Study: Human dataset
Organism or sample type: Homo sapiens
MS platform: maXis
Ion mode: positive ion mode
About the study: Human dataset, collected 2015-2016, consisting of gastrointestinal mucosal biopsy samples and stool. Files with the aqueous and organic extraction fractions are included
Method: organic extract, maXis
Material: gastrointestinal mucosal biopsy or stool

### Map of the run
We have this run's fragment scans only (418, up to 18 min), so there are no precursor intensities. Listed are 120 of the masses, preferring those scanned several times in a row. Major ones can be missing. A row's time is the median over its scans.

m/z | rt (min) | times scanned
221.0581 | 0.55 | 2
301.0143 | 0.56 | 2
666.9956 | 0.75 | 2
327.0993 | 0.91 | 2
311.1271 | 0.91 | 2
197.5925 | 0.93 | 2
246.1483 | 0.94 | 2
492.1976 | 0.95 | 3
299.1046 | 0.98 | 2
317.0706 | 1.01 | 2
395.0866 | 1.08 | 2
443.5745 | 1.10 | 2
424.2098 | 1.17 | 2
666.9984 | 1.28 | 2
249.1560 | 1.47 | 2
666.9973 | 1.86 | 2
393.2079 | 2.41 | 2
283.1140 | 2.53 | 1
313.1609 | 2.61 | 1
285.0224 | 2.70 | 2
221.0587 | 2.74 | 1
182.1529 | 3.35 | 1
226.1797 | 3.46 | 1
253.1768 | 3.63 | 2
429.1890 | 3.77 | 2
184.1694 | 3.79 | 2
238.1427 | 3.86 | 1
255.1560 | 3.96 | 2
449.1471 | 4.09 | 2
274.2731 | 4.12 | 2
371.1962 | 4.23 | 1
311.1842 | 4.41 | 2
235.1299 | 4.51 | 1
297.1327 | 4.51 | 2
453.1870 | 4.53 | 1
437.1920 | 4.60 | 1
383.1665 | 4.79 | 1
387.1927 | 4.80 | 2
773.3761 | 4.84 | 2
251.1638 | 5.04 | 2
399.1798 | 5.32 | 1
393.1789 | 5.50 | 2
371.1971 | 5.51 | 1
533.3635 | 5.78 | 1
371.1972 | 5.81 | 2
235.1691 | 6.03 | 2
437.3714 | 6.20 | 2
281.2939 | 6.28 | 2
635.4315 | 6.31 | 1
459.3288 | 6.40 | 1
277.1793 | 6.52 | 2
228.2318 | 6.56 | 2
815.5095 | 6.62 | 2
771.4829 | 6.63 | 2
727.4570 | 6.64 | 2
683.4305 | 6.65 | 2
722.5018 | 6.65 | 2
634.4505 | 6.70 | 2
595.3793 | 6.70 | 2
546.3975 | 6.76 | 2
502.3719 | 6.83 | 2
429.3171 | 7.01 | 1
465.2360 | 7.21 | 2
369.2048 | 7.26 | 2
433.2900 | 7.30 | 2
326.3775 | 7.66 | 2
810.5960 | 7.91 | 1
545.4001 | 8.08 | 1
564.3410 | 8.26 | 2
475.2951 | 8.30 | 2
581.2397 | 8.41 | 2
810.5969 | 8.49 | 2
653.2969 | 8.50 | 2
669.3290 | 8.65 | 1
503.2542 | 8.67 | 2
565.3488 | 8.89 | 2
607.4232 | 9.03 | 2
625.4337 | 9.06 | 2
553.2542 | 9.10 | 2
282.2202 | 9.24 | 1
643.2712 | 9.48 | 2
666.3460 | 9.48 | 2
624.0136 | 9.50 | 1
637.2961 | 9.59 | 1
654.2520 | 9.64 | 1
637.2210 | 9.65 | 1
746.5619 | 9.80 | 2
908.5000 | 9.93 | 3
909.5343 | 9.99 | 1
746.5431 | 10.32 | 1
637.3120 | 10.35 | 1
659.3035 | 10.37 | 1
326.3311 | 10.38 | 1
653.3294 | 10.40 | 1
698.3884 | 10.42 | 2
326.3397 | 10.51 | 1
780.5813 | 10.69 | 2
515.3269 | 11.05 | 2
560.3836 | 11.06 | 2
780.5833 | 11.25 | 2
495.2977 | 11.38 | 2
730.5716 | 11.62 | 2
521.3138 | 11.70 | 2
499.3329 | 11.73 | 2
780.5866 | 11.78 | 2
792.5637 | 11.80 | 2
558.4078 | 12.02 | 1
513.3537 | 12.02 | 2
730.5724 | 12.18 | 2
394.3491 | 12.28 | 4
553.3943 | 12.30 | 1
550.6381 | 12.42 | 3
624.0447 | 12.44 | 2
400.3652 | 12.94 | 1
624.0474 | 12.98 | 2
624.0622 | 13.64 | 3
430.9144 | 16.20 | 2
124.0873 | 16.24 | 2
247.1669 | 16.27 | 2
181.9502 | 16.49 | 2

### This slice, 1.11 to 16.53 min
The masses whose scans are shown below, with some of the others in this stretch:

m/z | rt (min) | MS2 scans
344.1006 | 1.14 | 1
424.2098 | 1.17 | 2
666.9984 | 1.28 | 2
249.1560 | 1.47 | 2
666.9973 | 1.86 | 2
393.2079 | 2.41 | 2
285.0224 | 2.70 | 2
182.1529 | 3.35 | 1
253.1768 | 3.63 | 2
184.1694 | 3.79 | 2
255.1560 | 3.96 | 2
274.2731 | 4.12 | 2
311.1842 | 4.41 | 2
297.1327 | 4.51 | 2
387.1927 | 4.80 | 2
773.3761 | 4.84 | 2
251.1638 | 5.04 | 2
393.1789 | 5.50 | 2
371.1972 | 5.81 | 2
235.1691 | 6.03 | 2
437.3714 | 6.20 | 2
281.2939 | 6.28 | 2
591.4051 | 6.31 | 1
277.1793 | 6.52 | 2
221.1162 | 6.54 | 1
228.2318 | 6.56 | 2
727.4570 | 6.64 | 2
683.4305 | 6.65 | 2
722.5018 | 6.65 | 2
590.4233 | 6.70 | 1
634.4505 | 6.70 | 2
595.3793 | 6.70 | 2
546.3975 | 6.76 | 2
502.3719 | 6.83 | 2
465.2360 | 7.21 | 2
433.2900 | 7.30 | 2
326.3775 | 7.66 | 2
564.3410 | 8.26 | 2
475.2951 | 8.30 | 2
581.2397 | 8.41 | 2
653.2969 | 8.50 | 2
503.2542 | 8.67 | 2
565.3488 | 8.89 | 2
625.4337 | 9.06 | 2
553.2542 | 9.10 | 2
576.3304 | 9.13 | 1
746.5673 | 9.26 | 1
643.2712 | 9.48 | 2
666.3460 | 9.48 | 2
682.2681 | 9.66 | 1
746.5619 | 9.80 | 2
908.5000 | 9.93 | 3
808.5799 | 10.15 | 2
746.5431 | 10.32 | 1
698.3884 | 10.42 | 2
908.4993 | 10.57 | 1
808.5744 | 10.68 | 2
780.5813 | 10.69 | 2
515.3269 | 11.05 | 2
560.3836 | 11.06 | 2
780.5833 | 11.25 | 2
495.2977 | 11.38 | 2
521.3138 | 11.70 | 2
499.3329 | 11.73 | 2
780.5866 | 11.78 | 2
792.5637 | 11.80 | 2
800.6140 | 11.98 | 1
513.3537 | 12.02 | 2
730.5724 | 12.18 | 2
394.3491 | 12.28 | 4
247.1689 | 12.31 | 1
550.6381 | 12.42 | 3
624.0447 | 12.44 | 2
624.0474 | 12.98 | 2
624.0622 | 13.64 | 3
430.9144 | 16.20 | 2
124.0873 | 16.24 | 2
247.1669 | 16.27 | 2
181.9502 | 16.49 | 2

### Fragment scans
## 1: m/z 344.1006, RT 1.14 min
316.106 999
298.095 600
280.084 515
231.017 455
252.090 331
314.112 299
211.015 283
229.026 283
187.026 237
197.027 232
Neutral losses: CO to 316.106, CH2O2 to 298.095, CH2O2 + H2O to 280.084. No formula scored well. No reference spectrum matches.

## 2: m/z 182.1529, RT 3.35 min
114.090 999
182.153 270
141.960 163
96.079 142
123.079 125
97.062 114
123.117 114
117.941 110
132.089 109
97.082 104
Likely formula C11H19NO ([M+H]+, ion C11H20NO+).

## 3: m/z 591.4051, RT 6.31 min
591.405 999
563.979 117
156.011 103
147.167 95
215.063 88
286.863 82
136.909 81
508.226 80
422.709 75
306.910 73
Composition C29H60NaO10+; not identified further. This ion alone may not settle the call.

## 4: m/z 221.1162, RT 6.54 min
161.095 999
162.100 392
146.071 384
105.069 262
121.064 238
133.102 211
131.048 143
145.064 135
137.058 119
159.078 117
Composition C13H17O3+; not identified further. Estimated probability 0.98.
Peaks: 161.095 C11H13O+ (C2H4O2 lost) | 145.064 C10H9O+ (C3H8O2 lost) | 133.102 C10H13+ (C3H4O3 lost) | 131.048 C9H7O+ (C4H10O2 lost) | 121.064 C8H9O+ | 105.069 C8H9+

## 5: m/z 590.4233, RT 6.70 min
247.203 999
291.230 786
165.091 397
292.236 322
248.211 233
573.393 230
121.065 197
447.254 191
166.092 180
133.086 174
Likely formula C31H56O9 ([M+NH4]+, ion C31H60NO9+). Estimated probability 0.75.
Peaks: 291.230 C19H31O2+ | 247.203 C17H27O+ | 165.091 C10H13O2+ | 121.065 C8H9O+
Possible structures for C31H56O9 [M+NH4]+ (probability): CCCCCCCCCc1ccc(OCCOCCOCCOCCOCCOCCOCCOCCO)cc1 (0.48) | CCCCCCCCCc1ccccc1OCCOCCOCCOCCOCCOCCOCCOCCO (0.05) | CCCCCCC(C)(C)c1ccc(OCCOCCOCCOCCOCCOCCOCCOCCO)cc1 (0.03) | other (0.44)

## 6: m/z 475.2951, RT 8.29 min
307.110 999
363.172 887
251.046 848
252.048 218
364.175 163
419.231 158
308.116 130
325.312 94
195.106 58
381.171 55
Likely formula C28H43O4P ([M+H]+, ion C28H44O4P+). Estimated probability 0.95. Class: Organic phosphoric acids and derivatives.
Peaks: 419.231 C24H36O4P+ (C4H8 lost) | 363.172 C20H28O4P+ | 307.110 C16H20O4P+ | 251.046 C12H12O4P+
Possible structures for C28H43O4P [M+H]+ (probability): bis(2,4-ditert-butylphenyl) hydrogen phosphate, CC(C)(C)c1ccc(OP(=O)(O)Oc2ccc(C(C)(C)C)cc2C(C)(C)C)c(C(C)(C)C)c1 (0.59) | other (0.41)

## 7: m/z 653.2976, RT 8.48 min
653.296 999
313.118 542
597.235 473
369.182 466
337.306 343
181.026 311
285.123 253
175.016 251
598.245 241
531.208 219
Neutral losses: C4H8 to 597.235. Candidate ion formulas, none certain: C40H42N2NaO5+ 0.29. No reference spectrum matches.

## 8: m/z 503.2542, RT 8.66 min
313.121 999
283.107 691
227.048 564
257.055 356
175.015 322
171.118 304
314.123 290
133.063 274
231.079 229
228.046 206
Ion formula probably C28H40O6P+. Estimated probability 0.52.
Peaks: 313.121 C15H22O5P+ | 283.107 C14H20O4P+ | 257.055 C11H14O5P+ | 175.015 C6H8O4P+ | 133.063 C9H9O+

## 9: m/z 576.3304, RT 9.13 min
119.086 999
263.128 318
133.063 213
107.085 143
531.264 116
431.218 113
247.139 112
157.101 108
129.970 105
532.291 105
By mass alone: 157.101 C12H13+, 119.086 C9H11+. No formula scored well. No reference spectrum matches.

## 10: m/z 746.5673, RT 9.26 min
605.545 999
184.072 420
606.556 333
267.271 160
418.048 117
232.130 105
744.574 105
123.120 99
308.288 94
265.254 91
Composition C41H81NO8P+; not identified further. Estimated probability 1.00. Class: Glycerophospholipids.
Peaks: 606.556 C35H77NO4P+ | 605.545 C39H73O4+ | 184.072 C5H15NO4P+

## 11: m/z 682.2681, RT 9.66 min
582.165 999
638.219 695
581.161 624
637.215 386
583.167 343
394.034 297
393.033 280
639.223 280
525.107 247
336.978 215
Formula C32H34F3N9O5 ([M+H]+), rings plus double bonds: 19. No structure assigned.
Peaks: 637.215 C30H28F3N8O5+ (C2H7N lost) | 582.165 C27H23F3N7O5+ | 525.107 C24H16F3N6O5+

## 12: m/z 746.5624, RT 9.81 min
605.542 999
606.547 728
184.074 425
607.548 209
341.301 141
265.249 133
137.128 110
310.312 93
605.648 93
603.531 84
Ion formula probably C41H81NO8P+. Estimated probability 0.86. Class: Glycerophospholipids.
Peaks: 603.531 C39H71O4+ | 341.301 C21H41O3+ | 310.312 C20H40NO+

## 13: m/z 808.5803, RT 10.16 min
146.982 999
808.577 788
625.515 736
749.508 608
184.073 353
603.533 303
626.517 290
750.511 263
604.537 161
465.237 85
Composition C44H84NNaO8P+; not identified further. Estimated probability 0.95. Class: Glycerophospholipids.
Peaks: 808.577 C44H84NNaO8P+ (precursor) | 749.508 C41H75NaO8P+ (C3H9N lost) | 465.237 C23H39NaO6P+ | 146.982 C2H5NaO4P+

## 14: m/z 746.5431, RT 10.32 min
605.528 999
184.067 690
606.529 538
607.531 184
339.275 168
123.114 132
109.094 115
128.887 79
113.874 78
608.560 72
Neutral losses: C2H8NO4P to 605.528. No formula scored well. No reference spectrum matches.

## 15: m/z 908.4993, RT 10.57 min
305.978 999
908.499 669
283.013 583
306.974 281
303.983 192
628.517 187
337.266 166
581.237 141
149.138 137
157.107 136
By mass alone: 149.138 C5H17N4O+. No formula scored well. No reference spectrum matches.

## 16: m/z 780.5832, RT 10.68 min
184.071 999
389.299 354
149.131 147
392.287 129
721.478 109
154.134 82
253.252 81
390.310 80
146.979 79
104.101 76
Ion formula probably C45H83NO7P+. A better scan would help confirm this. Estimated probability 0.83.
Peaks: 390.310 C21H45NO3P+ | 253.252 C17H33O+ | 184.071 C5H15NO4P+ | 149.131 C11H17+

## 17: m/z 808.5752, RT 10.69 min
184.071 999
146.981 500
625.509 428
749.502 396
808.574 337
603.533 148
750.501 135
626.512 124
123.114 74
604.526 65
Ion formula probably C44H84NNaO8P+. This ion alone may not settle the call. Estimated probability 0.69.
Peaks: 808.574 C44H84NNaO8P+ (precursor) | 750.501 C40H74NNaO8P+ (C4H10 lost) | 749.502 C41H75NaO8P+ (C3H9N lost) | 146.981 C2H5NaO4P+

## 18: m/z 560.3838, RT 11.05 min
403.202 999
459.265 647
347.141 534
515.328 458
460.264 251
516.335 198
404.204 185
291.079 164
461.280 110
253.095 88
Neutral losses: C2H7N to 515.328. Candidate ion formulas, none certain: C35H50N3O3+ 0.09. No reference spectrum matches.

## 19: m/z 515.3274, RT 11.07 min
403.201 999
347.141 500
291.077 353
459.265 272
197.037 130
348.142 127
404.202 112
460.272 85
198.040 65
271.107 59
Likely formula C31H47O4P ([M+H]+, ion C31H48O4P+). Estimated probability 0.86.
Peaks: 459.265 C27H40O4P+ (C4H8 lost) | 403.201 C23H32O4P+ | 347.141 C19H24O4P+ | 291.077 C15H16O4P+ | 271.107 C13H20O4P+
Possible structures for C31H47O4P [M+H]+ (probability): CC(=O)CP(=O)(Oc1ccc(C(C)(C)C)cc1C(C)(C)C)Oc1ccc(C(C)(C)C)cc1C(C)(C)C (in silico) (0.06) | CC(C)(C)c1cc2c(c(C(C)(C)C)c1)OP(=O)(O)Oc1c(cc(C(C)(C)C)cc1C(C)(C)C)CCC2 (0.06) | other (0.88)

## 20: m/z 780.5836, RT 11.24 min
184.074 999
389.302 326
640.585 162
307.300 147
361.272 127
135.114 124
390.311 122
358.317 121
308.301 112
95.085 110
Ion formula probably C45H83NO7P+.
Peaks: 390.311 C21H45NO3P+ | 389.302 C25H41O3+ | 361.272 C23H37O3+ | 307.300 C21H39O+ | 95.085 C7H11+

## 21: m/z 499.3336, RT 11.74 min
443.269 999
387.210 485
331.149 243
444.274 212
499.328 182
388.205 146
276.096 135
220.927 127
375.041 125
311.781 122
Neutral losses: C4H8 to 443.269. No formula scored well. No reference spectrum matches.

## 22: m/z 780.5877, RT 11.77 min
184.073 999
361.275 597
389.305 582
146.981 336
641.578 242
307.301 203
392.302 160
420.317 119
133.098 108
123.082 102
Ion formula probably C45H83NO7P+.
Peaks: 389.305 C25H41O3+ | 307.301 C21H39O+ | 184.073 C5H15NO4P+

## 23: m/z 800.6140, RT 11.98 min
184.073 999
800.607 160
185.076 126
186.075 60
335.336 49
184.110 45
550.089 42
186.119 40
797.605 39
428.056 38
Composition C45H87NO8P+; not identified further. Estimated probability 0.99. Class: Glycerophospholipids.
Peaks: 800.607 C45H87NO8P+ (precursor) | 186.075 C8H12NO4+ | 184.110 C6H19NO3P+ | 184.073 C5H15NO4P+

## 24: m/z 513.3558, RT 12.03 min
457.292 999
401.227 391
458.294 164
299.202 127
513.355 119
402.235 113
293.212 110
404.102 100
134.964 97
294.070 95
Ion formula probably C32H49O5+. Estimated probability 0.69.
Peaks: 513.355 C32H49O5+ (precursor) | 457.292 C28H41O5+ (C4H8 lost) | 293.212 C18H29O3+

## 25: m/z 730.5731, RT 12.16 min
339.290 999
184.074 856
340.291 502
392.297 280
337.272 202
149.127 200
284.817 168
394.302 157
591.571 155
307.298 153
Composition C41H81NO7P+; not identified further.

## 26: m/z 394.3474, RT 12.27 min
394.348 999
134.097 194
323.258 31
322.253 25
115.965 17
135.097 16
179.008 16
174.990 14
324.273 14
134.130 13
[M+H]+ of C28H43N; best candidate, uncertain: DODPA, CC(C)(C)CC(C)(C)c1ccc(Nc2ccc(C(C)(C)CC(C)(C)C)cc2)cc1. Estimated probability 0.52. Class: Benzene and substituted derivatives.
Peaks: 394.348 C28H44N+ (precursor) | 322.253 C23H32N+ (C5H12 lost) | 134.097 C9H12N+
Possible structures for C28H43N [M+H]+ (probability): DODPA, CC(C)(C)CC(C)(C)c1ccc(Nc2ccc(C(C)(C)CC(C)(C)C)cc2)cc1 (0.52) | other (0.48)

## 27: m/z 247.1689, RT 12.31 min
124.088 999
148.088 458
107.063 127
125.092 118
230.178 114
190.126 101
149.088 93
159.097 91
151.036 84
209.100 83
Composition C16H23O2+; not identified further. Estimated probability 0.95.

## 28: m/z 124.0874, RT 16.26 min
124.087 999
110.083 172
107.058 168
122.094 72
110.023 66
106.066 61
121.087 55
Ion formula probably C6H10N3+. A better scan would help confirm this.

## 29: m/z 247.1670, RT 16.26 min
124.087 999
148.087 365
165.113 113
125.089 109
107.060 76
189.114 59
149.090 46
Ion formula probably C12H19N6+. Estimated probability 0.74.
Peaks: 189.114 C10H13N4+ (C2H6N2 lost) | 165.113 C8H13N4+ (C4H6N2 lost) | 148.087 C8H10N3+ (C4H9N3 lost) | 124.087 C6H10N3+ | 107.060 C6H7N2+

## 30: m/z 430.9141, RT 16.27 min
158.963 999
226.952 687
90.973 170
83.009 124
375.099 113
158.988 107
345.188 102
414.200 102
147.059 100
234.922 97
Reads as salt cluster ion. A better scan would help confirm this. Estimated probability 0.77.

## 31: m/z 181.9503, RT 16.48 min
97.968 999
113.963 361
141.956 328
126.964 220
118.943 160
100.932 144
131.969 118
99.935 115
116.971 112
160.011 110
Reads as inorganic or metal-containing ion. A better scan would help confirm this. Estimated probability 0.78.

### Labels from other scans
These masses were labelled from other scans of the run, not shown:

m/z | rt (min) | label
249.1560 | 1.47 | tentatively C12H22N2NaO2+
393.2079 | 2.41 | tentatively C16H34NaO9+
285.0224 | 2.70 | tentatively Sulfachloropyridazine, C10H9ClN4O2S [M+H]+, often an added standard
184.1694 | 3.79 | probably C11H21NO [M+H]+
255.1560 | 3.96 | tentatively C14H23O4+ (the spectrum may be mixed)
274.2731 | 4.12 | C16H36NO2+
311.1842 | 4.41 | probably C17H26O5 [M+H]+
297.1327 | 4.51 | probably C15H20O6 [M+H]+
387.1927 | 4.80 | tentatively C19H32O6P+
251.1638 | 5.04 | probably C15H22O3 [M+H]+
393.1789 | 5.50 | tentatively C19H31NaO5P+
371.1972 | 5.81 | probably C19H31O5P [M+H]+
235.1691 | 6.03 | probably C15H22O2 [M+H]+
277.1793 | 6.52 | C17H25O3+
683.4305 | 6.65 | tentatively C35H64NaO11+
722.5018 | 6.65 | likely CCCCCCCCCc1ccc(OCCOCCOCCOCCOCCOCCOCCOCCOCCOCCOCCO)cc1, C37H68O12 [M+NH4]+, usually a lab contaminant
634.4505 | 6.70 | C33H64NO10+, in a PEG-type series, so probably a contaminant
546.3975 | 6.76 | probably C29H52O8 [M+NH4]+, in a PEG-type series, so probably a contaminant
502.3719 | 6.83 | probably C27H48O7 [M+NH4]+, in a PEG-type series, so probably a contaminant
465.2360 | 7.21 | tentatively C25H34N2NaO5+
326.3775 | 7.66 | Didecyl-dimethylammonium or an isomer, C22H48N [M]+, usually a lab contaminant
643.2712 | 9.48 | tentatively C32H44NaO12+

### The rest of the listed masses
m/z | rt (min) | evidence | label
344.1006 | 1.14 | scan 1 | unassigned
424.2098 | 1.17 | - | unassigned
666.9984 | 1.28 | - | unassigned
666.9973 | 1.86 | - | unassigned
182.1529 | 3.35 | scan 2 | probably C11H19NO [M+H]+
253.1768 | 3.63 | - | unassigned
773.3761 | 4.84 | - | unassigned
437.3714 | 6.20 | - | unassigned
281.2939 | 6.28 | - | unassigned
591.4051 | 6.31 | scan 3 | probably C29H60NaO10+, in a PEG-type series, so probably a contaminant
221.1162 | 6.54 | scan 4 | C13H17O3+
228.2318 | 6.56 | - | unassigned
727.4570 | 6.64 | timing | probably [M+Na]+ of the molecule that gives 722.5018 (C37H68O12), usually a lab contaminant
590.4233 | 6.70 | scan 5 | probably C31H56O9 [M+NH4]+, in a PEG-type series, so probably a contaminant
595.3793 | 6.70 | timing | probably [M+Na]+ of the molecule that gives 590.4233 (C31H56O9), in a PEG-type series, so probably a contaminant
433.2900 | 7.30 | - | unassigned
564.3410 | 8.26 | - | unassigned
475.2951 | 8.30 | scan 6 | probably C28H43O4P [M+H]+
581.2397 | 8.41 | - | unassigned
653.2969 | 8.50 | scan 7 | unassigned
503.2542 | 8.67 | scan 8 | tentatively C28H40O6P+
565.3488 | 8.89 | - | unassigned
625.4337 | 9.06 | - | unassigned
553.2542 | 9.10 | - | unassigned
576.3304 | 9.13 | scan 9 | unassigned
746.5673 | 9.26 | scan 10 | C41H81NO8P+
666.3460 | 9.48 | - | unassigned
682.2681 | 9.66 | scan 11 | probably C32H34F3N9O5 [M+H]+
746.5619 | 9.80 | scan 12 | tentatively C41H81NO8P+
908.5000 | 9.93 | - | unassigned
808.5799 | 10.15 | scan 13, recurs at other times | C44H84NNaO8P+ (perhaps background, or a peak's tail)
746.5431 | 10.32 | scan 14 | unassigned
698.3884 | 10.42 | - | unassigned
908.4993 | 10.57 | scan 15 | unassigned
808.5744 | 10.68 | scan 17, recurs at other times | tentatively C44H84NNaO8P+ (perhaps background, or a peak's tail)
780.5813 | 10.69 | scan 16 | tentatively C45H83NO7P+
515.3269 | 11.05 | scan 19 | probably C31H47O4P [M+H]+
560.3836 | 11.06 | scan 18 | unassigned
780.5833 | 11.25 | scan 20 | tentatively C45H83NO7P+
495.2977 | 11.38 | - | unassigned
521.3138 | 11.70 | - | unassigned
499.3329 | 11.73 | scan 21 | unassigned
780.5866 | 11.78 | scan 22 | tentatively C45H83NO7P+
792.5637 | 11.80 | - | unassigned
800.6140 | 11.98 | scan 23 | C45H87NO8P+
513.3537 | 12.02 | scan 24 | tentatively C32H49O5+
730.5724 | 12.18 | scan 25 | probably C41H81NO7P+
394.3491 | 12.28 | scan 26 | tentatively DODPA, C28H43N [M+H]+, usually a lab contaminant
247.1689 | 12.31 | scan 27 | C16H23O2+
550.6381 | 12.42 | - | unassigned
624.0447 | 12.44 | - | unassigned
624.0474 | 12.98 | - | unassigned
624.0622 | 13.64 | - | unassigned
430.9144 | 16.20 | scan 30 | probably a salt cluster ion
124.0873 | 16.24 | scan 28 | tentatively C6H10N3+
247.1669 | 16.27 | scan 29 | tentatively C12H19N6+
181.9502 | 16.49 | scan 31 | probably an inorganic or metal-containing ion

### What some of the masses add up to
- At 6.65 min, 2 masses probably come from one molecule, likely CCCCCCCCCc1ccc(OCCOCCOCCOCCOCCOCCOCCOCCOCCOCCOCCO)cc1 (C37H68O12), usually a lab contaminant: 722.5018 [M+NH4]+ and 727.4570 [M+Na]+.
- At 6.70 min, 2 masses probably come from one molecule, C31H56O9, in a PEG-type series, so probably a contaminant: 590.4233 [M+NH4]+ and 595.3793 [M+Na]+.